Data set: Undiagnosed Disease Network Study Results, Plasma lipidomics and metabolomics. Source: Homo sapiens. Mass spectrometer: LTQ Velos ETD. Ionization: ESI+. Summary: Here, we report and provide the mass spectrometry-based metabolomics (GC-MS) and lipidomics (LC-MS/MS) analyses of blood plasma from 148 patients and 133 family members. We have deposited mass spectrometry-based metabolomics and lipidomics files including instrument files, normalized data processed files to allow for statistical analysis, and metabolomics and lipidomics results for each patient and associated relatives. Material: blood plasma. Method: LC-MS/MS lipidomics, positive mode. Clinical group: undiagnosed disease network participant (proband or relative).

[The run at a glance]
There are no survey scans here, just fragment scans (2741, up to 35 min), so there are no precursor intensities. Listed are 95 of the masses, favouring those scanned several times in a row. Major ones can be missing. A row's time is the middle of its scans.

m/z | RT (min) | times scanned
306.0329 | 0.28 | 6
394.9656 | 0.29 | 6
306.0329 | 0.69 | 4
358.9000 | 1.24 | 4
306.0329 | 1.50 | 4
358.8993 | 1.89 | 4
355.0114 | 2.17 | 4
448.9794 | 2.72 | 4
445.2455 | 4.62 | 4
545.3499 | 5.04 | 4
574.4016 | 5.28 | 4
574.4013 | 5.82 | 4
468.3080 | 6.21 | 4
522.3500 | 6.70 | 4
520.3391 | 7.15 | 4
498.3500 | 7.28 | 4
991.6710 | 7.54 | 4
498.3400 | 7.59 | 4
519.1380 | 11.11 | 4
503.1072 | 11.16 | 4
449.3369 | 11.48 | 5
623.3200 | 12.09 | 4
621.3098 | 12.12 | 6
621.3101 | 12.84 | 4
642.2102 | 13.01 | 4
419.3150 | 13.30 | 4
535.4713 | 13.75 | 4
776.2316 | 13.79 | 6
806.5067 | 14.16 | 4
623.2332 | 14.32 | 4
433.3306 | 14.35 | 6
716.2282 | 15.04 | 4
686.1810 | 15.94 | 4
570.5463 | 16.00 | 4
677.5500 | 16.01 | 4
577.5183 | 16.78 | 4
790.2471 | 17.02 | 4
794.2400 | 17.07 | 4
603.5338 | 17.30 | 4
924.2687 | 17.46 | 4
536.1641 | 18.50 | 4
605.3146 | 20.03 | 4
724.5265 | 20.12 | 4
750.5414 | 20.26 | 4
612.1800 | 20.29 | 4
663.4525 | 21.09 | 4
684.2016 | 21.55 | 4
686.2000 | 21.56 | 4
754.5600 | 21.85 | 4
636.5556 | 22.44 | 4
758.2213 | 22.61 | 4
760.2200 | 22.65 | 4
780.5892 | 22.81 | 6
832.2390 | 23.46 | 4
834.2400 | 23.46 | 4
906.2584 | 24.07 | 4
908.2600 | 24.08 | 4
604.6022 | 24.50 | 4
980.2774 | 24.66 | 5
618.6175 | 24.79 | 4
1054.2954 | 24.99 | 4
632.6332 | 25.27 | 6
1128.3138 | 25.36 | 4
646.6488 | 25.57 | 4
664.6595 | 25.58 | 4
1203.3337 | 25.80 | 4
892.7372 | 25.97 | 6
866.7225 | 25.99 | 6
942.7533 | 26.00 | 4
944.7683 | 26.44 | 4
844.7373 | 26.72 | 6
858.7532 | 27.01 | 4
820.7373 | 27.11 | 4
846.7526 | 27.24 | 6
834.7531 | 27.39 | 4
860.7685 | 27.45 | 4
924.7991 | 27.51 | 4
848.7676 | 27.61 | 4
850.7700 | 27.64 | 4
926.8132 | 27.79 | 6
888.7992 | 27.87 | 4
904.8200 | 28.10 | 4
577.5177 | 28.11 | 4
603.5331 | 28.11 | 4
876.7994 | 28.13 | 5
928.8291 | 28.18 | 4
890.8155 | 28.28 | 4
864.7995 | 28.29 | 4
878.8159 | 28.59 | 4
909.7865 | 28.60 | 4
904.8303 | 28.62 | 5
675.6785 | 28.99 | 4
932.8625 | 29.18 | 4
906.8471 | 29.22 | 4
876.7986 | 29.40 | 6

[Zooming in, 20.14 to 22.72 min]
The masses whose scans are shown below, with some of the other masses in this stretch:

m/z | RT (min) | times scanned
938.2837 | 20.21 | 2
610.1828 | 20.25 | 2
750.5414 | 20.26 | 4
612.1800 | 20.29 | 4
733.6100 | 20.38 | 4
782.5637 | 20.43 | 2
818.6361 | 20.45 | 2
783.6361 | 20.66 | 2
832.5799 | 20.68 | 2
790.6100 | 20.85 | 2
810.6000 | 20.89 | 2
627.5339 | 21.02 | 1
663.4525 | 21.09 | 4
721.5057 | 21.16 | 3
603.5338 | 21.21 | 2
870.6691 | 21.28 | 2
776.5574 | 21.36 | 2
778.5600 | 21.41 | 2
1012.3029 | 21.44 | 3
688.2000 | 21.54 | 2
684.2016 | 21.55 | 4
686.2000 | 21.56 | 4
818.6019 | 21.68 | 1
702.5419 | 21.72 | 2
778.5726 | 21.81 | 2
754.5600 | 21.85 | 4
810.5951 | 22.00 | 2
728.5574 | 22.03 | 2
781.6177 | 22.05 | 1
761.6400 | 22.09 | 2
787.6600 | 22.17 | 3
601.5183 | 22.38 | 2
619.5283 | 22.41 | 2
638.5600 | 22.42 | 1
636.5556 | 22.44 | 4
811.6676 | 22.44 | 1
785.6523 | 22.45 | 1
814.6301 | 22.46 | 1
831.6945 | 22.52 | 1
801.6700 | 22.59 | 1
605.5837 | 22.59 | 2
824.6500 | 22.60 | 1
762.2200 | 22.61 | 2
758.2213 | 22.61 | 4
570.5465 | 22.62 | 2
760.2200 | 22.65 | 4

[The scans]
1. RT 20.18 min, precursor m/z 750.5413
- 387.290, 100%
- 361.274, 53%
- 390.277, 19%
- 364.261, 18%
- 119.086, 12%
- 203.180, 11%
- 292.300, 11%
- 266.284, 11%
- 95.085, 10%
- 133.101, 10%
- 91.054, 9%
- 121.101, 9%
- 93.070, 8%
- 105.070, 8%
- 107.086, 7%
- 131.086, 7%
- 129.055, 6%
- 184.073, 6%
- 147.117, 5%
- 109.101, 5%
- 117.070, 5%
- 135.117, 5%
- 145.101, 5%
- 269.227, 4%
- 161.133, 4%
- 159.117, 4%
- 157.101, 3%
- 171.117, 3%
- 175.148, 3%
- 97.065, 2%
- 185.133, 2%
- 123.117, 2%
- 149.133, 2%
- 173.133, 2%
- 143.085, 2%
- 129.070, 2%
The ion is C43H77NO7P+. (p = 1.00). Likely class: Glycerophospholipids.
Peak assignments:
  91.054 C7H7+
  93.070 C7H9+
  95.085 C7H11+
  105.070 C8H9+
  107.086 C8H11+
  109.101 C8H13+
  117.070 C9H9+
  119.086 C9H11+
  121.101 C9H13+
  129.055 C6H9O3+
  131.086 C10H11+
  133.101 C10H13+
  135.117 C10H15+
  145.101 C11H13+
  147.117 C11H15+
  184.073 C5H15NO4P+
  203.180 C15H23+
  266.284 C18H36N+
  269.227 C20H29+
  292.300 C20H38N+
  361.274 C23H37O3+
  364.261 C18H39NO4P+
  387.290 C25H39O3+
  390.277 C20H41NO4P+

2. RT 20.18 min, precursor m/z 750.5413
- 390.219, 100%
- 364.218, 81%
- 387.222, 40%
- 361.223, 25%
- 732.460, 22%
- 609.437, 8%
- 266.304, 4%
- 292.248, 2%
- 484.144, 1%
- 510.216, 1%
Likely the lipid PE 38:4 (C43H78NO8P, [M+H-H2O]+). (p = 0.72).
Peak assignments:
  390.219 C22H33NO3P+

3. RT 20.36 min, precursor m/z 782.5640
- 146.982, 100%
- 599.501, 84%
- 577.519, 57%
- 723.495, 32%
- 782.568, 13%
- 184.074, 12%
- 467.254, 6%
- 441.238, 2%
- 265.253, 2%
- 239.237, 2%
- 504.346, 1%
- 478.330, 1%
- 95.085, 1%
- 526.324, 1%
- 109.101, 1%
Lipid PC 34:1 (C42H82NO8P, [M+Na]+); chains and positions are not fixed. (p = 0.97).
Peak assignments:
  146.982 C2H5NaO4P+
  467.254 C23H41NaO6P+
  723.495 C39H73NaO8P+ loss of C3H9N
  782.568 C42H82NNaO8P+ precursor

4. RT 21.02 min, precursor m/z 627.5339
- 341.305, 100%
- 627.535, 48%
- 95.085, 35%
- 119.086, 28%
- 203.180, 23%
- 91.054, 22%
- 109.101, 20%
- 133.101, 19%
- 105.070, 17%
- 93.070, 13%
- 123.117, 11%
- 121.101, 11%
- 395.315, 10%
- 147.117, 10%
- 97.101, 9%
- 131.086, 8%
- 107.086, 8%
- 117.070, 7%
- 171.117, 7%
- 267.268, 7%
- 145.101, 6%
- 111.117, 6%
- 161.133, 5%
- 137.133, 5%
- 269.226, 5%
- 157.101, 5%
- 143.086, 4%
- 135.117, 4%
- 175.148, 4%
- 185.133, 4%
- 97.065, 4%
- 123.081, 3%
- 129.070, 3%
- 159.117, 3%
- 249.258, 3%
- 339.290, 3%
Likely formula C41H72O5 ([M+H-H2O]+, ion C41H71O4+). (p = 0.95). Likely class: Glycerolipids.
Peak assignments:
  91.054 C7H7+
  93.070 C7H9+
  95.085 C7H11+
  97.101 C7H13+
  105.070 C8H9+
  107.086 C8H11+
  109.101 C8H13+
  111.117 C8H15+
  117.070 C9H9+
  119.086 C9H11+
  121.101 C9H13+
  123.117 C9H15+
  131.086 C10H11+
  133.101 C10H13+
  137.133 C10H17+
  145.101 C11H13+
  147.117 C11H15+
  157.101 C12H13+
  161.133 C12H17+
  171.117 C13H15+
  203.180 C15H23+
  267.268 C18H35O+
  269.226 C20H29+
  341.305 C21H41O3+
  395.315 C24H43O4+
  627.535 C41H71O4+ precursor

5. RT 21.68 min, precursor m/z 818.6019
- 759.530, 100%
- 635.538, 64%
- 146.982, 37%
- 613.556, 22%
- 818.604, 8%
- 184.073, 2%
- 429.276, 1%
Likely formula C46H86NO7P ([M+Na]+, ion C46H86NNaO7P+). (p = 0.99).
Peak assignments:
  146.982 C2H5NaO4P+
  613.556 C41H73O3+
  759.530 C43H77NaO7P+ loss of C3H9N
  818.604 C46H86NNaO7P+ precursor

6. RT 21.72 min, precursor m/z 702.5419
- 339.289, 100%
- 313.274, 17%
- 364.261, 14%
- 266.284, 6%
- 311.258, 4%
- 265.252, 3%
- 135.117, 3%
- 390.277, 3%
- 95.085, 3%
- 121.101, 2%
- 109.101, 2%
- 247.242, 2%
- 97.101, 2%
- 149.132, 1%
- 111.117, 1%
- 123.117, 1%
Likely formula C39H76NO7P ([M+H]+, ion C39H77NO7P+). (p = 0.99). Likely class: Glycerophospholipids.
Peak assignments:
  266.284 C18H36N+
  313.274 C19H37O3+
  339.289 C21H39O3+
  364.261 C18H39NO4P+

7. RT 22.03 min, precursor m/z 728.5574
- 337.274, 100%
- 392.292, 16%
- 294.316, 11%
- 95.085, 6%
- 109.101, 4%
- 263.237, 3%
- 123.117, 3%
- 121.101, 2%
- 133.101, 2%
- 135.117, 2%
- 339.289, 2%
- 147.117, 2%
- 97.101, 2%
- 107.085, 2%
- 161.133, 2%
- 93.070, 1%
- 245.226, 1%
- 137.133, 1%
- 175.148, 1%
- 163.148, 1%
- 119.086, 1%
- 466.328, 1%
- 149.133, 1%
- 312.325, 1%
The ion is C41H79NO7P+. (p = 1.00). Likely class: Glycerophospholipids.
Peak assignments:
  95.085 C7H11+
  294.316 C20H40N+
  337.274 C21H37O3+
  392.292 C20H43NO4P+

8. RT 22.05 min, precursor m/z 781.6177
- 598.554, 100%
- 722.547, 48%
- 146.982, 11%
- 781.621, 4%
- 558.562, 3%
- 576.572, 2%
Likely formula C43H87N2O6P ([M+Na]+, ion C43H87N2NaO6P+). (p = 0.95). Likely class: Sphingolipids.
Peak assignments:
  146.982 C2H5NaO4P+
  722.547 C40H78NNaO6P+ loss of C3H9N
  781.621 C43H87N2NaO6P+ precursor

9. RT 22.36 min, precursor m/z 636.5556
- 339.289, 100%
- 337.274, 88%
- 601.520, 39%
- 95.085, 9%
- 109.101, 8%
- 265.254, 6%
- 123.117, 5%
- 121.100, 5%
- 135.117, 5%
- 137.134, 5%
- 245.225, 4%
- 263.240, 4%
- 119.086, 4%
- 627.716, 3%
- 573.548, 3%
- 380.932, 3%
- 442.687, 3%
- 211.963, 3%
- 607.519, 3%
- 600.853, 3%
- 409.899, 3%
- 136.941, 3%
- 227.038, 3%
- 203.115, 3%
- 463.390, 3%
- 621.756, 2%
Level 3: DG 18:1_18:2 | C39H70O5 | [M+NH4]+.
Peak assignments:
  95.085 C7H11+
  109.101 C8H13+
  121.100 C9H13+
  123.117 C9H15+
  135.117 C10H15+
  265.254 C18H33O+
  337.274 C21H37O3+
  339.289 C21H39O3+
  601.520 C39H69O4+ loss of H2O + NH3

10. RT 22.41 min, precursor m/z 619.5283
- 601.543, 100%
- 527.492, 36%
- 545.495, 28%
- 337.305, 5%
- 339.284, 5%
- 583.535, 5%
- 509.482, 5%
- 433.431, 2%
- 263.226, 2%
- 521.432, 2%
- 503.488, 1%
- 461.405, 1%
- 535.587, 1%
Comes out with scan 9, and the two masses fit one molecule, C39H70O5, as [M+NH4]+ there and [M+H]+ here. The ion is then C39H71O5+.

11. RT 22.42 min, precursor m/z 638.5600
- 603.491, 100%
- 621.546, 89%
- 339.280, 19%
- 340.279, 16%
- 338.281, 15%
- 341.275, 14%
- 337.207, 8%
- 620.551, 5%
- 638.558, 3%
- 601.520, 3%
Tentative composition C39H74NO5+. The selected precursor is its M+2 isotope peak.

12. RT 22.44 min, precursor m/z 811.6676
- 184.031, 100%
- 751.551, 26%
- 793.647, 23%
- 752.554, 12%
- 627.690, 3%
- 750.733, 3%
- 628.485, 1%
Tentatively the lipid SM 42:3;O2 (C47H91N2O6P, [M+H]+). (p = 0.59)

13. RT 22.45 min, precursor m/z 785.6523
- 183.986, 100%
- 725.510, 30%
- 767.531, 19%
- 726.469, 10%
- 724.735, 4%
Tentative composition C45H90N2O6P+. A better scan would help confirm this.

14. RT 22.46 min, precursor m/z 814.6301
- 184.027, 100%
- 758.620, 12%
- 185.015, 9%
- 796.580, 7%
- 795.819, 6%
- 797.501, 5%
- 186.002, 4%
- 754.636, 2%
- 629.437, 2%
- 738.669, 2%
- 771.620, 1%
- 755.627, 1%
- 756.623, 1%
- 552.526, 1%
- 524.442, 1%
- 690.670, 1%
Tentative composition C46H89NO8P+. A better scan would help confirm this.

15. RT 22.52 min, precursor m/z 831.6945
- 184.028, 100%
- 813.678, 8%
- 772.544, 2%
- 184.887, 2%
Likely the lipid SM 42:1;O3 (C47H95N2O7P, [M+H]+). A better scan would help confirm this. (p = 0.73).
Peak assignments:
  184.028 C8H9O3P+•

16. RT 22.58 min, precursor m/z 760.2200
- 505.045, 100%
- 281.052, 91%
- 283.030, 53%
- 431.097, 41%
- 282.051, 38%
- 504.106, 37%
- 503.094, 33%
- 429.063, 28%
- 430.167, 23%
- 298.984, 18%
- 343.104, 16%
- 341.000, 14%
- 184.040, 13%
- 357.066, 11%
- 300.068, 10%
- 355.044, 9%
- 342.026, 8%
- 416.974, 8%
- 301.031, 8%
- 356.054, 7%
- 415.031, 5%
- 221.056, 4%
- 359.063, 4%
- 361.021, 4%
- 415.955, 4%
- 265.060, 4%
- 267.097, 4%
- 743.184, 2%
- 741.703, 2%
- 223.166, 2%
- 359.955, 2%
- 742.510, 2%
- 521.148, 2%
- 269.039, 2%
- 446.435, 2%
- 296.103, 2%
Reads as siloxane background ion. A better scan would help confirm this. (p = 0.93)

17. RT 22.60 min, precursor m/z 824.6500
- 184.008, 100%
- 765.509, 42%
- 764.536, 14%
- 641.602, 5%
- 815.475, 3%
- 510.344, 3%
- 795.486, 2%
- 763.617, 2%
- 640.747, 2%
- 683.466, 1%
Tentative composition C48H91NO7P+. A better scan would help confirm this. (p = 0.70)

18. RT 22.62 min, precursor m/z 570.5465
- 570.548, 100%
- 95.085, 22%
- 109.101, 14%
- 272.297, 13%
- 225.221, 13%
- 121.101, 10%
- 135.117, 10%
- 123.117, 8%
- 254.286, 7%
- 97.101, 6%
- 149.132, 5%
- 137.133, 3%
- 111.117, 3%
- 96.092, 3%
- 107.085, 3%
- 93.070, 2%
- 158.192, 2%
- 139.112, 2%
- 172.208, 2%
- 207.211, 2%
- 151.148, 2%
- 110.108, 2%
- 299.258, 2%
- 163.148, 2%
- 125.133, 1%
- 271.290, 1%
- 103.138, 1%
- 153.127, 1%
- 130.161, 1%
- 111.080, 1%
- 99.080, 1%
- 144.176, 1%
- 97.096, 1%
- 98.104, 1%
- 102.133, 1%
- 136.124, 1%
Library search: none. Formula: undetermined. By mass alone: 163.148 C12H19+, 151.148 C11H19+, 149.132 C11H17+, 139.112 C9H15O+, 137.133 C10H17+, 135.117 C10H15+, 125.133 C9H17+, 123.117 C9H15+, 121.101 C9H13+, 111.117 C8H15+, 109.101 C8H13+, 107.085 C8H11+, 97.101 C7H13+, 95.085 C7H11+, 93.070 C7H9+.

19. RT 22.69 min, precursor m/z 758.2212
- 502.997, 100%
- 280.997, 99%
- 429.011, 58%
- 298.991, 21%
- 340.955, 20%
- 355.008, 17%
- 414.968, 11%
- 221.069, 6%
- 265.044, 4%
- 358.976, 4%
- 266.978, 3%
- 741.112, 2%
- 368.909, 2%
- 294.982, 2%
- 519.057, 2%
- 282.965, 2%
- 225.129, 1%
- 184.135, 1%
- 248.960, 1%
Reads as siloxane background ion. A better scan would help confirm this. (p = 0.93)

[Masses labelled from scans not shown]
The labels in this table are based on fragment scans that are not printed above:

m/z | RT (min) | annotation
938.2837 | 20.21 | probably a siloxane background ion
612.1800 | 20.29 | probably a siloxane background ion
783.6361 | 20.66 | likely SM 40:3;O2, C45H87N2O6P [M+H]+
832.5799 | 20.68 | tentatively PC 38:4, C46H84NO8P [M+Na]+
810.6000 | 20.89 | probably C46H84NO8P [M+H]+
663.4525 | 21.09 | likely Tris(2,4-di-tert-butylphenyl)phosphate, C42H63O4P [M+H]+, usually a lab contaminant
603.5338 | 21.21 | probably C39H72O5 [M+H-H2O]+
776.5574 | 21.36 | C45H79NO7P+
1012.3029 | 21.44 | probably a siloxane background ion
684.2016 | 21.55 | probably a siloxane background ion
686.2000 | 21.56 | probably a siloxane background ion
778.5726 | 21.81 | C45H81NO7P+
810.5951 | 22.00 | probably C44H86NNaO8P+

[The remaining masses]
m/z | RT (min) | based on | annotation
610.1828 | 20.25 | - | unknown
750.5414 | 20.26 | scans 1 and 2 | likely PE 38:4, C43H78NO8P [M+H-H2O]+
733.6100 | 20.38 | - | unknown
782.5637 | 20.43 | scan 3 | PC 34:1, C42H82NO8P [M+Na]+
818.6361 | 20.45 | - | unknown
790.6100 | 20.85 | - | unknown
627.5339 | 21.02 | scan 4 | probably C41H72O5 [M+H-H2O]+
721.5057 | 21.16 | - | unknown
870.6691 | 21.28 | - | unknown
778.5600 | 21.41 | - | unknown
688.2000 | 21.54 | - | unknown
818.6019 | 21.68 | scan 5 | probably C46H86NO7P [M+Na]+
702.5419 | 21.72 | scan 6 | probably C39H76NO7P [M+H]+
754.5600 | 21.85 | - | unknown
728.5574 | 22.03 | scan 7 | C41H79NO7P+
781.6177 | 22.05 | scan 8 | probably C43H87N2O6P [M+Na]+
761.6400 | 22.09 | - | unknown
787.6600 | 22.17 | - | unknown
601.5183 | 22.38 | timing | probably [M+H-H2O]+ of the molecule that gives 636.5556 (DG 18:1_18:2)
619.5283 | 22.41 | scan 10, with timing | probably [M+H]+ of the molecule that gives 636.5556 (DG 18:1_18:2)
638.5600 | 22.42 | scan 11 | perhaps an isotope peak of C39H74NO5+
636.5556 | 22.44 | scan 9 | DG 18:1_18:2, C39H70O5 [M+NH4]+
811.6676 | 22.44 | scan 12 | tentatively SM 42:3;O2, C47H91N2O6P [M+H]+
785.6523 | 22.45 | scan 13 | tentatively C45H90N2O6P+
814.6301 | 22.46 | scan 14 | tentatively C46H89NO8P+
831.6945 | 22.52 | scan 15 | likely SM 42:1;O3, C47H95N2O7P [M+H]+
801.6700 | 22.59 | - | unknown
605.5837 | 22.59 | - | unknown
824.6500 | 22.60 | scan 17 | tentatively C48H91NO7P+
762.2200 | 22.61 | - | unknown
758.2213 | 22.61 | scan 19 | probably a siloxane background ion
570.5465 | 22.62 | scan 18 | unknown
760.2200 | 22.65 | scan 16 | probably a siloxane background ion

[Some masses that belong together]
- At 22.44 min, 3 masses probably come from one molecule, DG 18:1_18:2 (C39H70O5): 636.5556 [M+NH4]+, 619.5283 [M+H]+ and 601.5183 [M+H-H2O]+.